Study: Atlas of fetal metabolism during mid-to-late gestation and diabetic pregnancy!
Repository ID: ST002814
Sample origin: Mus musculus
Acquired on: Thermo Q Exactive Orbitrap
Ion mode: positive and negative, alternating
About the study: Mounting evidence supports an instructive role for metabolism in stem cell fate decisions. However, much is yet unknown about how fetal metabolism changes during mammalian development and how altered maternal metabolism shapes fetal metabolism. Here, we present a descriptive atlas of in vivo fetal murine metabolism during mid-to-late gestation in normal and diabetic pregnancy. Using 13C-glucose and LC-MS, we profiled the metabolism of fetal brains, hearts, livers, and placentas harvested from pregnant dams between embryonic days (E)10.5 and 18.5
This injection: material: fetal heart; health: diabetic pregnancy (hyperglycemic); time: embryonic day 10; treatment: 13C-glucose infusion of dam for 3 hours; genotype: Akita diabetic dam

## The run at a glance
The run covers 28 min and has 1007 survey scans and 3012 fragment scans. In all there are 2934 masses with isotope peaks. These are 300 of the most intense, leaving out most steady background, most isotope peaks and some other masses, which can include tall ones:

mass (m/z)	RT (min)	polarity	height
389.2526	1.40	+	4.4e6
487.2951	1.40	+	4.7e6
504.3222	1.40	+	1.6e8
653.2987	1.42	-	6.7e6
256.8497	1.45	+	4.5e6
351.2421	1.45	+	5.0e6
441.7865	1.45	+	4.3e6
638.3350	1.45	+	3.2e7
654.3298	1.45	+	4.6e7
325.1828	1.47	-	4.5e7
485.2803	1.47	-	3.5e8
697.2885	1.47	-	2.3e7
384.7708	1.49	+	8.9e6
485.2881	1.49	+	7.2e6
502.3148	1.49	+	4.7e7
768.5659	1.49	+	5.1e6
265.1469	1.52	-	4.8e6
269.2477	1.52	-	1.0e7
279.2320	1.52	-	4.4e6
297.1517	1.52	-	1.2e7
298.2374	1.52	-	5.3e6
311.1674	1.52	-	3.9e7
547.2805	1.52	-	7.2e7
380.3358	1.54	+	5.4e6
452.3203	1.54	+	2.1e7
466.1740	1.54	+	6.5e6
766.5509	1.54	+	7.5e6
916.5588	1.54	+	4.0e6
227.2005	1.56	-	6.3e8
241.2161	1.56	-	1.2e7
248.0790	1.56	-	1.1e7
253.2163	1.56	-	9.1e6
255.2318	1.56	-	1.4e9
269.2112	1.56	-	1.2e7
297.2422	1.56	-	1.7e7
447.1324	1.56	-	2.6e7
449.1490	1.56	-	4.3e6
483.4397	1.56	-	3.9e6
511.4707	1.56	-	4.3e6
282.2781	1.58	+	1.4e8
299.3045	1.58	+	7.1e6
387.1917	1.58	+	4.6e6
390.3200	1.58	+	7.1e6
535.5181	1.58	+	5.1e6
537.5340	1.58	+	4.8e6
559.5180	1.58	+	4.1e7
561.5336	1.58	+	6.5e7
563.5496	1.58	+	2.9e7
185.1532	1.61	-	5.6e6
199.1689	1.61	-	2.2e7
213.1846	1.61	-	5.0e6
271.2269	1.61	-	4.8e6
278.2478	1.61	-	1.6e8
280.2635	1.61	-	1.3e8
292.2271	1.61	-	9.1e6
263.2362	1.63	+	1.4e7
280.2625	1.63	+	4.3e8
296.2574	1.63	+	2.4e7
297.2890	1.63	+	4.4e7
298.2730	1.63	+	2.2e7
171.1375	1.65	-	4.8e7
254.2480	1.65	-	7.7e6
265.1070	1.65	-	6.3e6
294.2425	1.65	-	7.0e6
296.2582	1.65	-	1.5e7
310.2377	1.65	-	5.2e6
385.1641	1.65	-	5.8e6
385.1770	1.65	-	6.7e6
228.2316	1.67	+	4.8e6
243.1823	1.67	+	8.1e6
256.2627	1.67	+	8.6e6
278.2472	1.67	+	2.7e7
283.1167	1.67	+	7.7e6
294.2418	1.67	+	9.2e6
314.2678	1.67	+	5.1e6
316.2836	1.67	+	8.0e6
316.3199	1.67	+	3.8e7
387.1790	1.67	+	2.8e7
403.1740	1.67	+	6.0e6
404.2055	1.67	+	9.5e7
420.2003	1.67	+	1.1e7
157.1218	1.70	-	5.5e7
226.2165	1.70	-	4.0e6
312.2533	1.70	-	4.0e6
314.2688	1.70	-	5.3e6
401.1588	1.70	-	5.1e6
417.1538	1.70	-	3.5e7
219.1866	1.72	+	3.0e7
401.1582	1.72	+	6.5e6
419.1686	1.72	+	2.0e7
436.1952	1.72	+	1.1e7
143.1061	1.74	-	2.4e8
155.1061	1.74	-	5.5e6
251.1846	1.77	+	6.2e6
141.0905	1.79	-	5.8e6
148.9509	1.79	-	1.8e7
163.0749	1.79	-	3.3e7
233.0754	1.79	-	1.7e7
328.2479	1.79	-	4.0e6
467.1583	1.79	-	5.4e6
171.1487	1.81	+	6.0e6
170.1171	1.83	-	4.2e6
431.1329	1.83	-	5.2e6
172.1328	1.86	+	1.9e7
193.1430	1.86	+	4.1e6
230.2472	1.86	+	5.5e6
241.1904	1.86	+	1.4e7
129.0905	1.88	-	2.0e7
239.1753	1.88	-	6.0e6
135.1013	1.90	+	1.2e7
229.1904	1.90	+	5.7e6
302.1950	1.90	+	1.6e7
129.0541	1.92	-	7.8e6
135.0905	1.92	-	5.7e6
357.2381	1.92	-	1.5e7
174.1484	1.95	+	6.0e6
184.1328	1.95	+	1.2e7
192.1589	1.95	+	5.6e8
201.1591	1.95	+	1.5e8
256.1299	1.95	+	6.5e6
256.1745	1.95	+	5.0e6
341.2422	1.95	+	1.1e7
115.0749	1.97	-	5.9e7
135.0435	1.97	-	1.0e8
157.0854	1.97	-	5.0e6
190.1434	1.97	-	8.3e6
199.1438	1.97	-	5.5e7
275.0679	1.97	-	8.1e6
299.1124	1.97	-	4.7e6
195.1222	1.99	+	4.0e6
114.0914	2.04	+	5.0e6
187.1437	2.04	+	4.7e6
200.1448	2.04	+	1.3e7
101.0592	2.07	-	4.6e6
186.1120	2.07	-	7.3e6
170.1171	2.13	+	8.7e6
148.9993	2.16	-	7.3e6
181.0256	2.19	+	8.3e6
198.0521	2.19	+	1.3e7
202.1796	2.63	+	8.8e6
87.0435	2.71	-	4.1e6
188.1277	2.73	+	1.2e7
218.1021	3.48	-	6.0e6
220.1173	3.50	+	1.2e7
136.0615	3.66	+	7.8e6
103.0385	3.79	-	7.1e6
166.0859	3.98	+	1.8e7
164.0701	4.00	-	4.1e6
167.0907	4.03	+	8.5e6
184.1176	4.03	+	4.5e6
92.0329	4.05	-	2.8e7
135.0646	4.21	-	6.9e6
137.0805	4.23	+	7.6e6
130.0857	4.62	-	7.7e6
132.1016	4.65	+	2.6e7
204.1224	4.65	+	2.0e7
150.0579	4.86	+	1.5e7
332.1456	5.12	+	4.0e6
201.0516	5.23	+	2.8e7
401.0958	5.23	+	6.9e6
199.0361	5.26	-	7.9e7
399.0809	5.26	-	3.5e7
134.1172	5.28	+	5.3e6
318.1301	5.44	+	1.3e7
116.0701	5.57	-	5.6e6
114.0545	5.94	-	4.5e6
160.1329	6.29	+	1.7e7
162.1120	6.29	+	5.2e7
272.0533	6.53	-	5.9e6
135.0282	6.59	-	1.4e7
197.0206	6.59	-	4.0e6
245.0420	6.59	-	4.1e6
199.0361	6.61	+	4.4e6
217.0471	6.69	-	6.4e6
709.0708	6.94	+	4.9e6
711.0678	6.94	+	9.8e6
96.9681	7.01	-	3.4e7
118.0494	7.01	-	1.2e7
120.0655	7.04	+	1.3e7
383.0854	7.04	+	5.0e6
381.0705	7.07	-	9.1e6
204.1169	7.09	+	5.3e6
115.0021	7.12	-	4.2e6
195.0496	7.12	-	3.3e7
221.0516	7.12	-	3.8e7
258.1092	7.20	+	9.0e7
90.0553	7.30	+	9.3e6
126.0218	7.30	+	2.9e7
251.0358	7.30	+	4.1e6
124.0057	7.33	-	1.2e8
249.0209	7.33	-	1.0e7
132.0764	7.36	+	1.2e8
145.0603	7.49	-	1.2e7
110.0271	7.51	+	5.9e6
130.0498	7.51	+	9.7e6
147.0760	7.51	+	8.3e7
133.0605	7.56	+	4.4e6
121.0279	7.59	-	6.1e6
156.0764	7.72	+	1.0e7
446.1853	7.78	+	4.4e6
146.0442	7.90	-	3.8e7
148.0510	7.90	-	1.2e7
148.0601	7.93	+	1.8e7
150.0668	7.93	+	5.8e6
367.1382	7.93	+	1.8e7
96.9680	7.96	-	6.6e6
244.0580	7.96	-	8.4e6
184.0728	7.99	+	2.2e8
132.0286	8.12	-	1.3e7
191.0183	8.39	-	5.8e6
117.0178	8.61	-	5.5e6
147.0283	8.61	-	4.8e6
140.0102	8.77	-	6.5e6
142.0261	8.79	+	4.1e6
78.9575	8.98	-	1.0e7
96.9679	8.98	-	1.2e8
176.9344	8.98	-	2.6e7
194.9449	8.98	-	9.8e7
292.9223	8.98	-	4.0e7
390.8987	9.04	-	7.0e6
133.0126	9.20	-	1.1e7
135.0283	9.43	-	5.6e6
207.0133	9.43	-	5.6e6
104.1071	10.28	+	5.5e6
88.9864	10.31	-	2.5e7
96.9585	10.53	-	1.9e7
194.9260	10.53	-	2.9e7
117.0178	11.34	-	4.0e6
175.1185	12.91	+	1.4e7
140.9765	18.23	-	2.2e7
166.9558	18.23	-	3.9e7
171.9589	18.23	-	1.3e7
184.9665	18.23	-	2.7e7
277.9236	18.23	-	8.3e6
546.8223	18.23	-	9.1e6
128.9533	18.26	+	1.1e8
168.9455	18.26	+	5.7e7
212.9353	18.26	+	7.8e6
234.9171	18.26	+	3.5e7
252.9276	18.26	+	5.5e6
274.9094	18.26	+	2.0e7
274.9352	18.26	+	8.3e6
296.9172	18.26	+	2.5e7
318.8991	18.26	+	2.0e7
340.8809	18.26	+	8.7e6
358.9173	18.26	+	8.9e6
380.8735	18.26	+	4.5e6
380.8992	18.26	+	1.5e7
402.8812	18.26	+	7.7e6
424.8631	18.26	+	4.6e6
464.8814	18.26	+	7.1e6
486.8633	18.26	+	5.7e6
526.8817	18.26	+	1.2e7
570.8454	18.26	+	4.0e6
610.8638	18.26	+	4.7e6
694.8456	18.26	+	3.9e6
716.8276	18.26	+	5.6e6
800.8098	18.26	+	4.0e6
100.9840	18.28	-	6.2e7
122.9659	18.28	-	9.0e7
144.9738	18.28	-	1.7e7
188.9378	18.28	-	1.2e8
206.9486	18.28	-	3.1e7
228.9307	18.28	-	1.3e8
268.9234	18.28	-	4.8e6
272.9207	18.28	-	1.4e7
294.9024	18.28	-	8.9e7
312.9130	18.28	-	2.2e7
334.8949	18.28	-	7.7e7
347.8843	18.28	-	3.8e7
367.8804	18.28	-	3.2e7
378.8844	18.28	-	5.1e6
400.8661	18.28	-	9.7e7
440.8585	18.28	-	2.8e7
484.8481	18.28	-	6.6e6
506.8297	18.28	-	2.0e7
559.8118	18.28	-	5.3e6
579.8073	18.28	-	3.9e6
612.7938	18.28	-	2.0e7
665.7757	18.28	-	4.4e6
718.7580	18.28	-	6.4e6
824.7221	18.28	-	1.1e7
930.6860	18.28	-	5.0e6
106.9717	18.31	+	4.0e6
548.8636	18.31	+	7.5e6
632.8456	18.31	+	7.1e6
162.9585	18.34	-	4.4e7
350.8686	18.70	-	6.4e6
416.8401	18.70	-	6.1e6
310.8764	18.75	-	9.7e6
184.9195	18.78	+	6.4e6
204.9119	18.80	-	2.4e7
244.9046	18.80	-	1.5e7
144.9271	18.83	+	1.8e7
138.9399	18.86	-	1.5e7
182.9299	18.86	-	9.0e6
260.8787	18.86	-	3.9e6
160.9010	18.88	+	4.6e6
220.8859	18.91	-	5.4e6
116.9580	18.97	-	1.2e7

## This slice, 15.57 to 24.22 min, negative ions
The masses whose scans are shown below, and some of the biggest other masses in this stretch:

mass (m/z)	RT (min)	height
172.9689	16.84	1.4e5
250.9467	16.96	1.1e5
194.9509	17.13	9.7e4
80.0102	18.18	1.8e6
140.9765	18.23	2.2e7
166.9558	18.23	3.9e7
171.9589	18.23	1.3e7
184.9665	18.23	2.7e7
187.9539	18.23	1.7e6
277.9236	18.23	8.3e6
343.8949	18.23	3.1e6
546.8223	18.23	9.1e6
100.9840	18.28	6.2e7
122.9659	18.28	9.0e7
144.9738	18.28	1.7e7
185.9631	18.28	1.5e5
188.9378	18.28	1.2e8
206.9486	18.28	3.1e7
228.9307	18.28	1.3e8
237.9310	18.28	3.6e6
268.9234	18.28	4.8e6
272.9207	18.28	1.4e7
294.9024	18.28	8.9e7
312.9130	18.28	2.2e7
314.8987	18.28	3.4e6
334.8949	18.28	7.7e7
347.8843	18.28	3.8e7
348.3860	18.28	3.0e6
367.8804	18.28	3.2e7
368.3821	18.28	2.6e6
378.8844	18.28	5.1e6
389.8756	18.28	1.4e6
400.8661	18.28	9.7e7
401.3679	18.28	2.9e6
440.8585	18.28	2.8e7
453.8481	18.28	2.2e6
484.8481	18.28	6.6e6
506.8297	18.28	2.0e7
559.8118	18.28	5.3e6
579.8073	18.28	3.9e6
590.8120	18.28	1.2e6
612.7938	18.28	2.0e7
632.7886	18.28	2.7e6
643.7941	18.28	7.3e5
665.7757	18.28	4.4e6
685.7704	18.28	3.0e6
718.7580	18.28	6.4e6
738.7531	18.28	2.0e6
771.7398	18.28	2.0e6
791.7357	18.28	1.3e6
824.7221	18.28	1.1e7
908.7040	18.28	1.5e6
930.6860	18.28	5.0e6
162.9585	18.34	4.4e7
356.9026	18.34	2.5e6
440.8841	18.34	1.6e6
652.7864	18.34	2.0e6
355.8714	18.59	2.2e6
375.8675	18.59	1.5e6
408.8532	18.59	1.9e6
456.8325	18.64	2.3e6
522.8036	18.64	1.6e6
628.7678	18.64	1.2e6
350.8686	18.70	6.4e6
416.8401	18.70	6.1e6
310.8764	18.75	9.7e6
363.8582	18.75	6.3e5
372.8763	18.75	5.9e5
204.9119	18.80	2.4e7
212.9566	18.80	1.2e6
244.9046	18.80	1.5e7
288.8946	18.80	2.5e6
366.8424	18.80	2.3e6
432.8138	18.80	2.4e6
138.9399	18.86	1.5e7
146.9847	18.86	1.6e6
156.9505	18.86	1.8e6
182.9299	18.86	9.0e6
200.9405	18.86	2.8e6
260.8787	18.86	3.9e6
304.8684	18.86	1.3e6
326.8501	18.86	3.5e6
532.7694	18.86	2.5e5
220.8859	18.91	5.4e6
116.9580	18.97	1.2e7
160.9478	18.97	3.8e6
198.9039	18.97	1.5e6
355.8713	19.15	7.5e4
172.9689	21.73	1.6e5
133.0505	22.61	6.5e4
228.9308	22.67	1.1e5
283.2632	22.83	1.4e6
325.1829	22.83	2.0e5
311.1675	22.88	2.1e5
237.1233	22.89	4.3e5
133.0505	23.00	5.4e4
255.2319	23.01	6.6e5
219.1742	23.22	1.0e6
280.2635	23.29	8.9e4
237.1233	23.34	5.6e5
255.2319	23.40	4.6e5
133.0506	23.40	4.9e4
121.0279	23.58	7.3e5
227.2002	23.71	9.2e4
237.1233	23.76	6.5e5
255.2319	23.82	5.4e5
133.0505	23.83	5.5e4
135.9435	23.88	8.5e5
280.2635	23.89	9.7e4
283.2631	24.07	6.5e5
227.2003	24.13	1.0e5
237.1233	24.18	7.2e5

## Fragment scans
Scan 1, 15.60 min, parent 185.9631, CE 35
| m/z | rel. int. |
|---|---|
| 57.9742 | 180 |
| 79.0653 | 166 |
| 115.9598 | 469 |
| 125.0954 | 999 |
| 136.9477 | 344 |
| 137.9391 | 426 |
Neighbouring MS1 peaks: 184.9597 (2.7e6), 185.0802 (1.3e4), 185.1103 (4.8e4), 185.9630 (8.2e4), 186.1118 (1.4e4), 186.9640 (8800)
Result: Reads as inorganic or metal-containing ion. Estimated probability 0.80.

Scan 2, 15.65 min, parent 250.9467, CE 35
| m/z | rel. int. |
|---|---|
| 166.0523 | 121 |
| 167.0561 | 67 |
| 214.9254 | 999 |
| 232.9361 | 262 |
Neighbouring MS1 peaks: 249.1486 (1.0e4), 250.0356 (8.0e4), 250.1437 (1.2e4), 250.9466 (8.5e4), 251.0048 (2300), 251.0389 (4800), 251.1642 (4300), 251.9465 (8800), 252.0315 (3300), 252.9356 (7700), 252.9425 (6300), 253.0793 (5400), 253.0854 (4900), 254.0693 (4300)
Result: Reads as inorganic or metal-containing ion. Estimated probability 0.80.

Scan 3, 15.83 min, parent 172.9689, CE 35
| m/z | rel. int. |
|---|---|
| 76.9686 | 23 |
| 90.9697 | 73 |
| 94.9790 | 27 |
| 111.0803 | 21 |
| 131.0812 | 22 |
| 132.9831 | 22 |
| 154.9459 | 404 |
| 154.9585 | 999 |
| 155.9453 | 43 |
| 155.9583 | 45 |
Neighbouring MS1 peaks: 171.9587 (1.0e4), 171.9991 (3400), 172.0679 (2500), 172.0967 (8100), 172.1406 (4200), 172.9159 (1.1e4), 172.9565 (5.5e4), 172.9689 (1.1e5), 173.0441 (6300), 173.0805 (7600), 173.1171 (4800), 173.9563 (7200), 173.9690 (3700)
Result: Reads as inorganic or metal-containing ion. Estimated probability 0.80.

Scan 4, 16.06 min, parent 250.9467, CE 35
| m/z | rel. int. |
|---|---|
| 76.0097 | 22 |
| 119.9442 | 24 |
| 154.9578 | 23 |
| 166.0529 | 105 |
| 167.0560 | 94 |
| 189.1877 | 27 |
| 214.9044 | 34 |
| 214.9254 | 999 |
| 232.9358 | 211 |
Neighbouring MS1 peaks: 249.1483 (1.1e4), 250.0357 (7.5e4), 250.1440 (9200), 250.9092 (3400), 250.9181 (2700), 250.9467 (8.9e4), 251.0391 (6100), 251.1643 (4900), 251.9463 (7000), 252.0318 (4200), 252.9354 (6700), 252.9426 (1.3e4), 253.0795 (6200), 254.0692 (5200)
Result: Reads as inorganic or metal-containing ion. Estimated probability 0.80.

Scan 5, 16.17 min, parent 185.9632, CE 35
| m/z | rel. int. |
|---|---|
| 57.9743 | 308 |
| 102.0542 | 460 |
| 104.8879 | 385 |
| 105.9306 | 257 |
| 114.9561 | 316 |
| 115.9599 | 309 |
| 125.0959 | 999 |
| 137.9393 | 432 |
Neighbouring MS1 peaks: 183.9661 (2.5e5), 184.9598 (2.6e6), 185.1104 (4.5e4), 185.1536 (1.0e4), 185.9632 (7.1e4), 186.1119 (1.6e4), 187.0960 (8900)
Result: Reads as inorganic or metal-containing ion. A better scan would help confirm this. Estimated probability 0.78.

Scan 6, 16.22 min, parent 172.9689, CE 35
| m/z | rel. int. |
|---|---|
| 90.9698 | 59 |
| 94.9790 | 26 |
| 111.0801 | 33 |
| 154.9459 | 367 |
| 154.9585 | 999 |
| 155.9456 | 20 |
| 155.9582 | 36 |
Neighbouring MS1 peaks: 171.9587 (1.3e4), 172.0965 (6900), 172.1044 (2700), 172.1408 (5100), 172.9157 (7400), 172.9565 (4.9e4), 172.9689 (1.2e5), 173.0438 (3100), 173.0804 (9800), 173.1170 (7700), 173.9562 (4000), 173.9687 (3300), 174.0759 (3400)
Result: Reads as inorganic or metal-containing ion. Estimated probability 0.80.

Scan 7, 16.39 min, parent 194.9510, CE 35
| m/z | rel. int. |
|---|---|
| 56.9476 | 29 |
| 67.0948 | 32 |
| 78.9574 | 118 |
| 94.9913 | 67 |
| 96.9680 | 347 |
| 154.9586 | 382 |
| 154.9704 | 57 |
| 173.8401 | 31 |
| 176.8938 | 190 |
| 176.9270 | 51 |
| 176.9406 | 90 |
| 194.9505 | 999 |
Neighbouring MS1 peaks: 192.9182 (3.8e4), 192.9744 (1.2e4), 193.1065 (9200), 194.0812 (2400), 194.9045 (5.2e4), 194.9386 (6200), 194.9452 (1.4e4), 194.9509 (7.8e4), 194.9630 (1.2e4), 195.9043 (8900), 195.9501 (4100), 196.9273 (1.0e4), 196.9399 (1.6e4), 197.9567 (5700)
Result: Reads as inorganic or metal-containing ion. Estimated probability 0.80. The spectrum may be mixed.

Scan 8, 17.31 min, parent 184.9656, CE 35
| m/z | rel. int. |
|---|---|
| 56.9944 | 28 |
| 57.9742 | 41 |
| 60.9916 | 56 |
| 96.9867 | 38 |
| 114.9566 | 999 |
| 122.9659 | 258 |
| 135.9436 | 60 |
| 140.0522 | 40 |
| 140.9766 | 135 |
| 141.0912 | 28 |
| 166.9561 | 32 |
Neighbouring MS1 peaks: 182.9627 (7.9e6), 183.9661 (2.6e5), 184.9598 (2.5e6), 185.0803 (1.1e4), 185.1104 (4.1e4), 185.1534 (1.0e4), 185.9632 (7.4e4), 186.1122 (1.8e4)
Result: Reads as inorganic or metal-containing ion. Estimated probability 0.80. The spectrum may be mixed.

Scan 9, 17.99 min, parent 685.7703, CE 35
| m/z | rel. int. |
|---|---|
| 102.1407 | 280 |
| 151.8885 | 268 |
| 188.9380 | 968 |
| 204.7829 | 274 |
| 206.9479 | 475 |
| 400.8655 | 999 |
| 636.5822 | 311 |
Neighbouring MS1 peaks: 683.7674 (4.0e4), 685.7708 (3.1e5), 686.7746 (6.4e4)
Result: Reads as inorganic or metal-containing ion. Estimated probability 0.65.

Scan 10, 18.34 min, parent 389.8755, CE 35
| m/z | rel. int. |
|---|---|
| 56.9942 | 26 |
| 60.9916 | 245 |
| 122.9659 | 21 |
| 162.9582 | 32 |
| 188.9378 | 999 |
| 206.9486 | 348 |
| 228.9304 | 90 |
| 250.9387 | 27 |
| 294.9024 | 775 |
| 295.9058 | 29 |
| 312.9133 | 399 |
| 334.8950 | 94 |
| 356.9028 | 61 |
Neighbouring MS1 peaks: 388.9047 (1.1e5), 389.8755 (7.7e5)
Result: Reads as inorganic or metal-containing ion. Estimated probability 0.80.

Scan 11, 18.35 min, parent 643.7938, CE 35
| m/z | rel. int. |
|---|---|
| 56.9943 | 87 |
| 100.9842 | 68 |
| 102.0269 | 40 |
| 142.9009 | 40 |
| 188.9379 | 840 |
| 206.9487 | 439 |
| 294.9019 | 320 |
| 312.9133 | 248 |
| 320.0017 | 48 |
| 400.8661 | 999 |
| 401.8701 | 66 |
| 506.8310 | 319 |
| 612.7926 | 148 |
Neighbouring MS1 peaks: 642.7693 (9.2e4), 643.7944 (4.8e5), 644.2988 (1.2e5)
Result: Reads as inorganic or metal-containing ion. Estimated probability 0.65.

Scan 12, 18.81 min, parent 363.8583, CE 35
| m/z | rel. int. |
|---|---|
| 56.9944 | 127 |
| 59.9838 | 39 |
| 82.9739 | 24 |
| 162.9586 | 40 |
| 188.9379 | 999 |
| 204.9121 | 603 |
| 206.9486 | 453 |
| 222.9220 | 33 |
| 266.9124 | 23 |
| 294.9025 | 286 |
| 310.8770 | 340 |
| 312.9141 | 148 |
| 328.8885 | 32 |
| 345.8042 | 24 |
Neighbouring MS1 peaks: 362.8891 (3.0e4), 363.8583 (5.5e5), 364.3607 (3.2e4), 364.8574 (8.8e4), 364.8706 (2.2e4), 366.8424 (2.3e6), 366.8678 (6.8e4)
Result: Reads as inorganic or metal-containing ion. Estimated probability 0.80.

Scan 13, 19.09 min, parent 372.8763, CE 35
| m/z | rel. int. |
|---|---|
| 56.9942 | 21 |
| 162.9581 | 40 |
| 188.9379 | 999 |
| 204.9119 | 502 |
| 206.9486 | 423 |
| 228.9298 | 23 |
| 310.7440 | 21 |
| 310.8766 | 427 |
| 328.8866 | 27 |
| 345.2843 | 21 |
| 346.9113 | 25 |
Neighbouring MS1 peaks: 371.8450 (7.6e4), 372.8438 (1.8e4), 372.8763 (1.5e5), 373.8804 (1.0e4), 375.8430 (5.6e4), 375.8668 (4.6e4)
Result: Reads as inorganic or metal-containing ion. Estimated probability 0.80.

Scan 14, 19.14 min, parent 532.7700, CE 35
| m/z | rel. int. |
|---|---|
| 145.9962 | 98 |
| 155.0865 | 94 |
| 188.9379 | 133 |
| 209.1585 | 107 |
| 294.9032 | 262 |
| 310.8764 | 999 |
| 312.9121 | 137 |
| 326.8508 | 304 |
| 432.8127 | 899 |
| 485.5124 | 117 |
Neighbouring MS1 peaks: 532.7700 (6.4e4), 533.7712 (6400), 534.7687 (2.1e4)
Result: Reads as inorganic or metal-containing ion. Estimated probability 0.80.

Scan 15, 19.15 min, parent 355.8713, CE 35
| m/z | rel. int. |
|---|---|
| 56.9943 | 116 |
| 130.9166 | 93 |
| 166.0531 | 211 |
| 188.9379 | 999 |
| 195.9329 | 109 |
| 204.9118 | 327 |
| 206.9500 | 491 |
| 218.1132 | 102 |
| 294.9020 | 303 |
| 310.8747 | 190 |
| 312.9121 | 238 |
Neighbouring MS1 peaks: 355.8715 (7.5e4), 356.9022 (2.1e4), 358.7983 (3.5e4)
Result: Reads as inorganic or metal-containing ion. Estimated probability 0.80.

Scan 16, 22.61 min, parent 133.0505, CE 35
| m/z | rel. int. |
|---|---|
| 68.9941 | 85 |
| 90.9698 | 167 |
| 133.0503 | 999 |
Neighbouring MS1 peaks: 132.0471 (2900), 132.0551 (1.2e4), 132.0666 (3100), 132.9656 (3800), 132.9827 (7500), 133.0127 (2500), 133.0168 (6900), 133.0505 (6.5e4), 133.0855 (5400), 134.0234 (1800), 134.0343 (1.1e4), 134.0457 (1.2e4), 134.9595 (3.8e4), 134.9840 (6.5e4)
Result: The ion is C5H9O4-. A better scan would help confirm this.

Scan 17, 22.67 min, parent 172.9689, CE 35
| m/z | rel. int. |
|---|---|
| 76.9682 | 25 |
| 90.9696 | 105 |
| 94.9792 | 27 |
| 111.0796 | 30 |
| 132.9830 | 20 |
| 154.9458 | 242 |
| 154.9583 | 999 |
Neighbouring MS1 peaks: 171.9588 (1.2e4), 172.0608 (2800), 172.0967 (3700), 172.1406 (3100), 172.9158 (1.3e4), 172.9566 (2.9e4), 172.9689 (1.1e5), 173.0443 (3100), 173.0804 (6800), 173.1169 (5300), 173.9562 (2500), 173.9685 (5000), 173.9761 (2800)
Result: Reads as inorganic or metal-containing ion. Estimated probability 0.80.

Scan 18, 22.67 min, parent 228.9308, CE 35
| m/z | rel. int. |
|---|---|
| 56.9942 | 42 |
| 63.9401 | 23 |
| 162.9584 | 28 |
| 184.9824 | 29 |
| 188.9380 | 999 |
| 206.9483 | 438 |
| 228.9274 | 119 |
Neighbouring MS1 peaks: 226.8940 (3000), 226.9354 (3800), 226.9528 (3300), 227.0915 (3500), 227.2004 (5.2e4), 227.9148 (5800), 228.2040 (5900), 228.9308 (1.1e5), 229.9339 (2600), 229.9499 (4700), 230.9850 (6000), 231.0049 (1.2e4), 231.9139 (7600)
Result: Reads as inorganic or metal-containing ion. Estimated probability 0.80.

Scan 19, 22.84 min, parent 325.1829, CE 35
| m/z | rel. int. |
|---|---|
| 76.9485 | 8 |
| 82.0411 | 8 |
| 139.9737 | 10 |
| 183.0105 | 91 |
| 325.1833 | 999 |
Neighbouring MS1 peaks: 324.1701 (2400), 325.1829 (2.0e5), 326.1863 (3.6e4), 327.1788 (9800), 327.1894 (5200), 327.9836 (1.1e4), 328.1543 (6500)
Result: Ion formula probably C18H29O3S-.

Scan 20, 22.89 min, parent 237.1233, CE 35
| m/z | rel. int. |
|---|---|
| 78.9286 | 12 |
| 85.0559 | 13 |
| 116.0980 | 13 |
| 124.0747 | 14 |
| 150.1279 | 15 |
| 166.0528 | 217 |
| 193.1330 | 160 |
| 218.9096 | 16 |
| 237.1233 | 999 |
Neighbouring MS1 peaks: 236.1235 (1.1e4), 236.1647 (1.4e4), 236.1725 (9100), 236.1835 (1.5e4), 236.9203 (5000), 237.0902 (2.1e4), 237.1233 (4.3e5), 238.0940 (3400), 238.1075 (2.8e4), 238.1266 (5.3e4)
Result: Ion formula probably C12H17N2O3-. A better scan would help confirm this.

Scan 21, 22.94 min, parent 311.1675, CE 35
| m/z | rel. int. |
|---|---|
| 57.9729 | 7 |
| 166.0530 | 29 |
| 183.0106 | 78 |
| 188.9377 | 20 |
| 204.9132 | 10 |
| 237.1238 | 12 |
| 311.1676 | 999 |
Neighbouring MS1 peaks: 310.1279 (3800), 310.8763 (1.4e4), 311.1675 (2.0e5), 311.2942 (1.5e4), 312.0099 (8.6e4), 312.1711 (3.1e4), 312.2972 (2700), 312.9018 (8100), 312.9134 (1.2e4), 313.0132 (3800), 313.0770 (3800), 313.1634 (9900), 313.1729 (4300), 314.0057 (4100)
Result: Ion formula probably C17H27O3S-.

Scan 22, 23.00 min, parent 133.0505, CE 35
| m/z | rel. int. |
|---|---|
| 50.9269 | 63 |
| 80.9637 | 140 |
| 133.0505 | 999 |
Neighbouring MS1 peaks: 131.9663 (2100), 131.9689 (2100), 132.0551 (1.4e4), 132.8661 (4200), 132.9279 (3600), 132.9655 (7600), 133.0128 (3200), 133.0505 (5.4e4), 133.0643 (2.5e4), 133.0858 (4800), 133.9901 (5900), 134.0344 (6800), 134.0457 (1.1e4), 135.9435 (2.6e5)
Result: Ion formula probably C5H9O4-. A better scan would help confirm this.

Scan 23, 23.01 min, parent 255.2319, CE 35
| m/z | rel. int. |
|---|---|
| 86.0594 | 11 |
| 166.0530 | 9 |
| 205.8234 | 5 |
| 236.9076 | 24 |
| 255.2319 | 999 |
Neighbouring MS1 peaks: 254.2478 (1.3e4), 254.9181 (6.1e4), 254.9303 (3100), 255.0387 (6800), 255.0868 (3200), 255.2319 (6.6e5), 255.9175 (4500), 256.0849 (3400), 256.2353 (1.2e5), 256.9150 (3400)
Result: Ion formula probably C16H31O2-.

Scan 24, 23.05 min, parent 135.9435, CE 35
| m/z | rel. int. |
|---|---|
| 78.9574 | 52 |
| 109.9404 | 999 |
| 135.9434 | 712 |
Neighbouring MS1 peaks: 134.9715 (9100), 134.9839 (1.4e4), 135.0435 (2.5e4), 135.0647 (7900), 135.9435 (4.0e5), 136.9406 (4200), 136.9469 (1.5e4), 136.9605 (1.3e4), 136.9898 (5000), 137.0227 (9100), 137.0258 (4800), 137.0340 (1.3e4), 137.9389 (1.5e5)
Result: Reads as inorganic or metal-containing ion. A better scan would help confirm this. Estimated probability 0.78.

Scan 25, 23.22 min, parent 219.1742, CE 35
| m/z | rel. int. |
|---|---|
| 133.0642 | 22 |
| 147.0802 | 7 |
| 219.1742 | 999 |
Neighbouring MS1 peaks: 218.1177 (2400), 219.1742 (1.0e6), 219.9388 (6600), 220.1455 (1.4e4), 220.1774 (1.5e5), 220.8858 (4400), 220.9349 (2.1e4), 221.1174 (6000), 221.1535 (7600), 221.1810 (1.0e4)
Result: Ion formula probably C15H23O-.

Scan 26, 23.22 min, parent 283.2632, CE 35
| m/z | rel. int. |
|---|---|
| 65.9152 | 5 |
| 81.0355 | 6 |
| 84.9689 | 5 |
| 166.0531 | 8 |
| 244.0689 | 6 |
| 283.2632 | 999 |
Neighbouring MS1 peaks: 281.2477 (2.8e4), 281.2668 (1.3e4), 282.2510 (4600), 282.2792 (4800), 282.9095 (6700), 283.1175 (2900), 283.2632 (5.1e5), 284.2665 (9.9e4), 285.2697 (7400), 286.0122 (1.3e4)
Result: Ion formula probably C18H35O2-.

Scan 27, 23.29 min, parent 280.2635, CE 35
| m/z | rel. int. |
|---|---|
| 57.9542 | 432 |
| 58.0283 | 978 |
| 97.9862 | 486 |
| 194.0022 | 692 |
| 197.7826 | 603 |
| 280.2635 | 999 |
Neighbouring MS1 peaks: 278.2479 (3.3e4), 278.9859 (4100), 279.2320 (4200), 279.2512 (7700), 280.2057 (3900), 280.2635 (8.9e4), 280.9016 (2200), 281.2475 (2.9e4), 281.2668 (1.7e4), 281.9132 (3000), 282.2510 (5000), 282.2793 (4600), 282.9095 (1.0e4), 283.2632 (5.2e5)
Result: Ion formula probably C18H34NO-. Much of the strong signal is not assigned to this ion.

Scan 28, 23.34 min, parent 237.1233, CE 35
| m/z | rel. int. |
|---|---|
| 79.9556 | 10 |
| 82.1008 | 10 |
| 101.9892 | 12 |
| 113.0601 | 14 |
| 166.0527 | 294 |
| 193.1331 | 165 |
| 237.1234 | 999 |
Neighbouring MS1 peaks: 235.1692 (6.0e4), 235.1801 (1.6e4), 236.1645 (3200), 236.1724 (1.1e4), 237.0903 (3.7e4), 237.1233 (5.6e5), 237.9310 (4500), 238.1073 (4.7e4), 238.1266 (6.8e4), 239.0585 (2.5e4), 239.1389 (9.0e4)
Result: Ion formula probably C12H17N2O3-. A better scan would help confirm this.

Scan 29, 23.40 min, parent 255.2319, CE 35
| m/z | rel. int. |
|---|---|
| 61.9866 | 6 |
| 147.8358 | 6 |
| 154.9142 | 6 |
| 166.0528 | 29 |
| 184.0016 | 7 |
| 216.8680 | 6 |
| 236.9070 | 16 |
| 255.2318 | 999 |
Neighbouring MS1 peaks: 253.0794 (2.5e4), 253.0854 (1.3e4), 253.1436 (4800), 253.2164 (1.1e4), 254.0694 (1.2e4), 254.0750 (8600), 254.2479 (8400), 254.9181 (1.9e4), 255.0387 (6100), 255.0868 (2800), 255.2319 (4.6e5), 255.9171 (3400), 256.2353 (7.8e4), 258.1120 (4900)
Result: Ion formula probably C16H31O2-.

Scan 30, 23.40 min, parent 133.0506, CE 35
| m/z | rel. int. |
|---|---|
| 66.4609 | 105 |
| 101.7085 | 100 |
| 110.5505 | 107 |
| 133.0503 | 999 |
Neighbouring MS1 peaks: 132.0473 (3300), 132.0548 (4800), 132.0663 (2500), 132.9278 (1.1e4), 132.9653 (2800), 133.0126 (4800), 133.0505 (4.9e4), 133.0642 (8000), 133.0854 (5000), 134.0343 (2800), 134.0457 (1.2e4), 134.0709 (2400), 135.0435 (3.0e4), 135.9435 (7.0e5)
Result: Ion formula probably C5H9O4-. A better scan would help confirm this.

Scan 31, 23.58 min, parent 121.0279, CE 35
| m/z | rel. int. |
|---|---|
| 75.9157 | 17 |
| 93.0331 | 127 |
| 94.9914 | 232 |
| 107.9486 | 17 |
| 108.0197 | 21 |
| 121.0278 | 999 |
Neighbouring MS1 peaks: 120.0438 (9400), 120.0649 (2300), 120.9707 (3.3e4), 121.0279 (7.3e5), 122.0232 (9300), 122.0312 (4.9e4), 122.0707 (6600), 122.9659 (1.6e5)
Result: Neutral losses: CO to 93.0331. Low-mass fragments fit 108.0197 C4H2N3O-.

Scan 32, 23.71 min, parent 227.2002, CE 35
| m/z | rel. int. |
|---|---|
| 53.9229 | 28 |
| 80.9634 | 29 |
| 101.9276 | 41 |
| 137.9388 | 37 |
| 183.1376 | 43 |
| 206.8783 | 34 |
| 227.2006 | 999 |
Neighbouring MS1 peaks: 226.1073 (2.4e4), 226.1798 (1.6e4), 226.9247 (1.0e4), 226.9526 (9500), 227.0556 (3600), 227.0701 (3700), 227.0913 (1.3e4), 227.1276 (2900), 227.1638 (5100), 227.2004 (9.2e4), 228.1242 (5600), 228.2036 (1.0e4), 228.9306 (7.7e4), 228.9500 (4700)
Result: Ion formula probably C14H27O2-. A better scan would help confirm this.

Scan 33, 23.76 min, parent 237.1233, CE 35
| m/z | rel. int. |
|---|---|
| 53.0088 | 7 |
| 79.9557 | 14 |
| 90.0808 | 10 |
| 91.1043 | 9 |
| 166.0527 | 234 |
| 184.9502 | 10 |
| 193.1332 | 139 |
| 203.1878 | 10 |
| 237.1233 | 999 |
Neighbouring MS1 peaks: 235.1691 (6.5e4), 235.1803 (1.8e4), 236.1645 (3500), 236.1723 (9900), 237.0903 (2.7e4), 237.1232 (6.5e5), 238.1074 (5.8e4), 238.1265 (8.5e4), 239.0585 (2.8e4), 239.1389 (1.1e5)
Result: Ion formula probably C12H17N2O3-. A better scan would help confirm this.

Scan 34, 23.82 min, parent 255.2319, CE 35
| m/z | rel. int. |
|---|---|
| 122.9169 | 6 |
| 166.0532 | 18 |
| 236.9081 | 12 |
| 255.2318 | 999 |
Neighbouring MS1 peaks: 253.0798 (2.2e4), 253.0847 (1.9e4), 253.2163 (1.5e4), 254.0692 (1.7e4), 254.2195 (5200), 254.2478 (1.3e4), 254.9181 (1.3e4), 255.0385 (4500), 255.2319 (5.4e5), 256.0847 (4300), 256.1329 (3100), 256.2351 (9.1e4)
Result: Ion formula probably C16H31O2-.

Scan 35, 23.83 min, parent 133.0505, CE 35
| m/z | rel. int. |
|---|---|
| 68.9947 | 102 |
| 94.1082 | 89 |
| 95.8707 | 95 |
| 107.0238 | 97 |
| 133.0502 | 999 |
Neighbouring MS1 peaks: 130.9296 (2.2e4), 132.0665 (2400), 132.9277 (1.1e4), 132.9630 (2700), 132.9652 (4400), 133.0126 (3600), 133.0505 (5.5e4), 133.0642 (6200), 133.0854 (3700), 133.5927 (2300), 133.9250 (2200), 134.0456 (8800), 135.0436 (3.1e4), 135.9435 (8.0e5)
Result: Ion formula probably C5H9O4-.

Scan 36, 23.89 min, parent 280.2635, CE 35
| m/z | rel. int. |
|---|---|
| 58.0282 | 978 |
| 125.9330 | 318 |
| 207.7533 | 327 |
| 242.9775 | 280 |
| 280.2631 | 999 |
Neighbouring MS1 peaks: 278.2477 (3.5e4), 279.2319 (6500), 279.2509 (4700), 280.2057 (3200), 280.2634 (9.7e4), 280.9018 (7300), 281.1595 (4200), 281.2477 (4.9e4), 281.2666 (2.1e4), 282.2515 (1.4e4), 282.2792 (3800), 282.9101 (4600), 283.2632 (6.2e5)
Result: Ion formula probably C18H34NO-. A better scan would help confirm this. Much of the strong signal is not assigned to this ion.

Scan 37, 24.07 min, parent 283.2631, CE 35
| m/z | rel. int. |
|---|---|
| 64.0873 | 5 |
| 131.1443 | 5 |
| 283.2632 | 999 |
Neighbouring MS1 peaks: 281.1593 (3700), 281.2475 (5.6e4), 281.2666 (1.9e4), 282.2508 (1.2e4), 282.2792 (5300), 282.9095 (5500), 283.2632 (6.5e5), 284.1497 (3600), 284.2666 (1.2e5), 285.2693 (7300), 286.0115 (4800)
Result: The ion is C18H35O2-. A better scan would help confirm this. Estimated probability 0.90.
Candidates for C18H36O2 [M-H]-, with the chance of each:
- stearic acid, CCCCCCCCCCCCCCCCCC(=O)O 0.31
- other 0.69
Fragment ions:
- 131.1443 C8H19O-
- 283.2632 C18H35O2- (precursor)

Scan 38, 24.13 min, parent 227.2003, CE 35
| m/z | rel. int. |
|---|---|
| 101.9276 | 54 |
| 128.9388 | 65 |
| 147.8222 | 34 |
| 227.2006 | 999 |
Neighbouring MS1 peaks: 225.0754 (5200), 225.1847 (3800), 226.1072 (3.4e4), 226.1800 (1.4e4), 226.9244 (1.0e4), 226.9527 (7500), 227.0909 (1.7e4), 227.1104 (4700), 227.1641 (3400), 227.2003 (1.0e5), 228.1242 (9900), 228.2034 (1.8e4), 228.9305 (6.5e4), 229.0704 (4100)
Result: Ion formula probably C14H27O2-.

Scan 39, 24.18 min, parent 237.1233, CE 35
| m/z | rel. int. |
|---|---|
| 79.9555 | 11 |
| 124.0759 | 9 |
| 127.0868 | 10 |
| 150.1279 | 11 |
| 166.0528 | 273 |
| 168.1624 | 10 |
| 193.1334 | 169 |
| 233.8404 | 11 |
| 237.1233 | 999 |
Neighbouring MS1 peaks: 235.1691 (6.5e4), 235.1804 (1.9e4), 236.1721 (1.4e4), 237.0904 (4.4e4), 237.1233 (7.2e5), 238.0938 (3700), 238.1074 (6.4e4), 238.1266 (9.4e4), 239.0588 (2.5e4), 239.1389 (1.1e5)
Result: Ion formula probably C12H17N2O3-. A better scan would help confirm this.

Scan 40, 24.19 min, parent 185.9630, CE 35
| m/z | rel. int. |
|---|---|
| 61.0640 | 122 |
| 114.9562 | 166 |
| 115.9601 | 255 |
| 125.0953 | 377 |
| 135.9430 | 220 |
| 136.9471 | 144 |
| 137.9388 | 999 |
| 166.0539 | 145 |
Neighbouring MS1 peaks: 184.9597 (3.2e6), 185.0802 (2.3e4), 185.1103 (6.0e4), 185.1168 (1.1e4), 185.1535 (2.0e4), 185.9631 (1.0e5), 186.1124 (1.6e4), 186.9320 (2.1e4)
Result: Reads as inorganic or metal-containing ion. Estimated probability 0.80.

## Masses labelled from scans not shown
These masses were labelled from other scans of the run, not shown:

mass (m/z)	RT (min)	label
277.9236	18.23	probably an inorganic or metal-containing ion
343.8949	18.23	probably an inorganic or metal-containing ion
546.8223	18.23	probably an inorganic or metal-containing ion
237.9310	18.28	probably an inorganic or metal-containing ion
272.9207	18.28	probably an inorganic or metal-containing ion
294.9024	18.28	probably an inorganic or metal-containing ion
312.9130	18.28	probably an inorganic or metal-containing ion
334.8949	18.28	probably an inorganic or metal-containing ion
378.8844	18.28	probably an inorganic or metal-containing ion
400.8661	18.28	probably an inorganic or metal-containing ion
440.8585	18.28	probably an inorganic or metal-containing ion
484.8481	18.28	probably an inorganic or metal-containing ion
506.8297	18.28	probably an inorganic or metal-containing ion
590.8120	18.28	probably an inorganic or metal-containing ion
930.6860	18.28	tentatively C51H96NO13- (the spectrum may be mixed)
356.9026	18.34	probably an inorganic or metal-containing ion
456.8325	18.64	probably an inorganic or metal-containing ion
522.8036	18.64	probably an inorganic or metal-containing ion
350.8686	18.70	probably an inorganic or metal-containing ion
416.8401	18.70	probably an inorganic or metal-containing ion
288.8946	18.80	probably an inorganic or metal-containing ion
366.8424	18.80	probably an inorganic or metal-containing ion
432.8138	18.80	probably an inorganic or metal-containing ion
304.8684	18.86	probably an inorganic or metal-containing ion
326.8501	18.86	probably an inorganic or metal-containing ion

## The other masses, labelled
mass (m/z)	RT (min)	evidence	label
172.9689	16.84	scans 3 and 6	probably an inorganic or metal-containing ion
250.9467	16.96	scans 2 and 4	probably an inorganic or metal-containing ion
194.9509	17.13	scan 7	probably an inorganic or metal-containing ion
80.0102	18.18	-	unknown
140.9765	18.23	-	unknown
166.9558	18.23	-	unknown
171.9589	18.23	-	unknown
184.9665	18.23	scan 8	probably an inorganic or metal-containing ion
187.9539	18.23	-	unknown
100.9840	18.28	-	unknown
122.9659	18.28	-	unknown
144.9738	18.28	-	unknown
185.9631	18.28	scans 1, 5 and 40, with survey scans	probably an isotope peak of 184.9665
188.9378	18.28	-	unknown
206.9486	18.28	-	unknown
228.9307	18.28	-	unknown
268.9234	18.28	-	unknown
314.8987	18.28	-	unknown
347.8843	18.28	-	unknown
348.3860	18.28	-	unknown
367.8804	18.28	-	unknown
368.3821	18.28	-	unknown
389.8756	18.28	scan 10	probably an inorganic or metal-containing ion
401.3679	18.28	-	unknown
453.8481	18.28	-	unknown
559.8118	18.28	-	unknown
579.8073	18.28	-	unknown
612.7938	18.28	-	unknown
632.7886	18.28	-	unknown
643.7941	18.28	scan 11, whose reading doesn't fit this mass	unknown
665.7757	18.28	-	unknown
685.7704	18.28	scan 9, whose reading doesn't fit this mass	unknown
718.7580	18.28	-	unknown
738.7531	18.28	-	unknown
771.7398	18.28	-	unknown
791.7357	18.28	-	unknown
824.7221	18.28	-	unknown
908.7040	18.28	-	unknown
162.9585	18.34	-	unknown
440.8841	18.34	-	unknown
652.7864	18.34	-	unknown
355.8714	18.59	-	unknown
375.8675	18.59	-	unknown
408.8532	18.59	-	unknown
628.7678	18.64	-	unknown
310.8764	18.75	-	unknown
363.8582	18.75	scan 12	probably an inorganic or metal-containing ion
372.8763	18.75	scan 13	probably an inorganic or metal-containing ion
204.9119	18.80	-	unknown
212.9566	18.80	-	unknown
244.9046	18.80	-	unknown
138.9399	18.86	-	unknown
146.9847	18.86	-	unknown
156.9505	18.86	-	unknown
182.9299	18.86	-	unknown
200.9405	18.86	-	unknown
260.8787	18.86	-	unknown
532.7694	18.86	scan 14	probably an inorganic or metal-containing ion
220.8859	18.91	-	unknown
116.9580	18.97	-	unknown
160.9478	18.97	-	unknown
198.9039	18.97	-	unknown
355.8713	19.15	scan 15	probably an inorganic or metal-containing ion
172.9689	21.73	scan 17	probably an inorganic or metal-containing ion
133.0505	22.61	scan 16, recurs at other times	probably C5H9O4- (perhaps background, or a peak's tail)
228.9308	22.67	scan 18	probably an inorganic or metal-containing ion
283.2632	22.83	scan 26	tentatively C18H35O2-
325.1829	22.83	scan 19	tentatively C18H29O3S-
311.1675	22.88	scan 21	tentatively C17H27O3S-
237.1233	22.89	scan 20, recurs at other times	tentatively C12H17N2O3- (perhaps background, or a peak's tail)
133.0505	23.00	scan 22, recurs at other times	tentatively C5H9O4- (perhaps background, or a peak's tail)
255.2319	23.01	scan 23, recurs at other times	tentatively C16H31O2- (perhaps background, or a peak's tail)
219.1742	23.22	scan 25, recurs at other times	tentatively C15H23O- (perhaps background, or a peak's tail)
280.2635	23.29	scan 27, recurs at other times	tentatively C18H34NO- (the spectrum may be mixed) (perhaps background, or a peak's tail)
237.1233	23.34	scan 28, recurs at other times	tentatively C12H17N2O3- (perhaps background, or a peak's tail)
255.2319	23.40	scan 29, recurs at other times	tentatively C16H31O2- (perhaps background, or a peak's tail)
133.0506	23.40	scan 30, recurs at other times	tentatively C5H9O4- (perhaps background, or a peak's tail)
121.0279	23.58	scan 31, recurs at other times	unknown (perhaps background, or a peak's tail)
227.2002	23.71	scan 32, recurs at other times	tentatively C14H27O2- (perhaps background, or a peak's tail)
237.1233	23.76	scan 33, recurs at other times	tentatively C12H17N2O3- (perhaps background, or a peak's tail)
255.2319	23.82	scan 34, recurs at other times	tentatively C16H31O2- (perhaps background, or a peak's tail)
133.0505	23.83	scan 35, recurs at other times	tentatively C5H9O4- (perhaps background, or a peak's tail)
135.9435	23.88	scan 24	probably an inorganic or metal-containing ion
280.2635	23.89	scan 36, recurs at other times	tentatively C18H34NO- (the spectrum may be mixed) (perhaps background, or a peak's tail)
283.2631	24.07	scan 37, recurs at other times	probably C18H35O2- (perhaps background, or a peak's tail)
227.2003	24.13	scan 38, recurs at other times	tentatively C14H27O2- (perhaps background, or a peak's tail)
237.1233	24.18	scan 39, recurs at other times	tentatively C12H17N2O3- (perhaps background, or a peak's tail)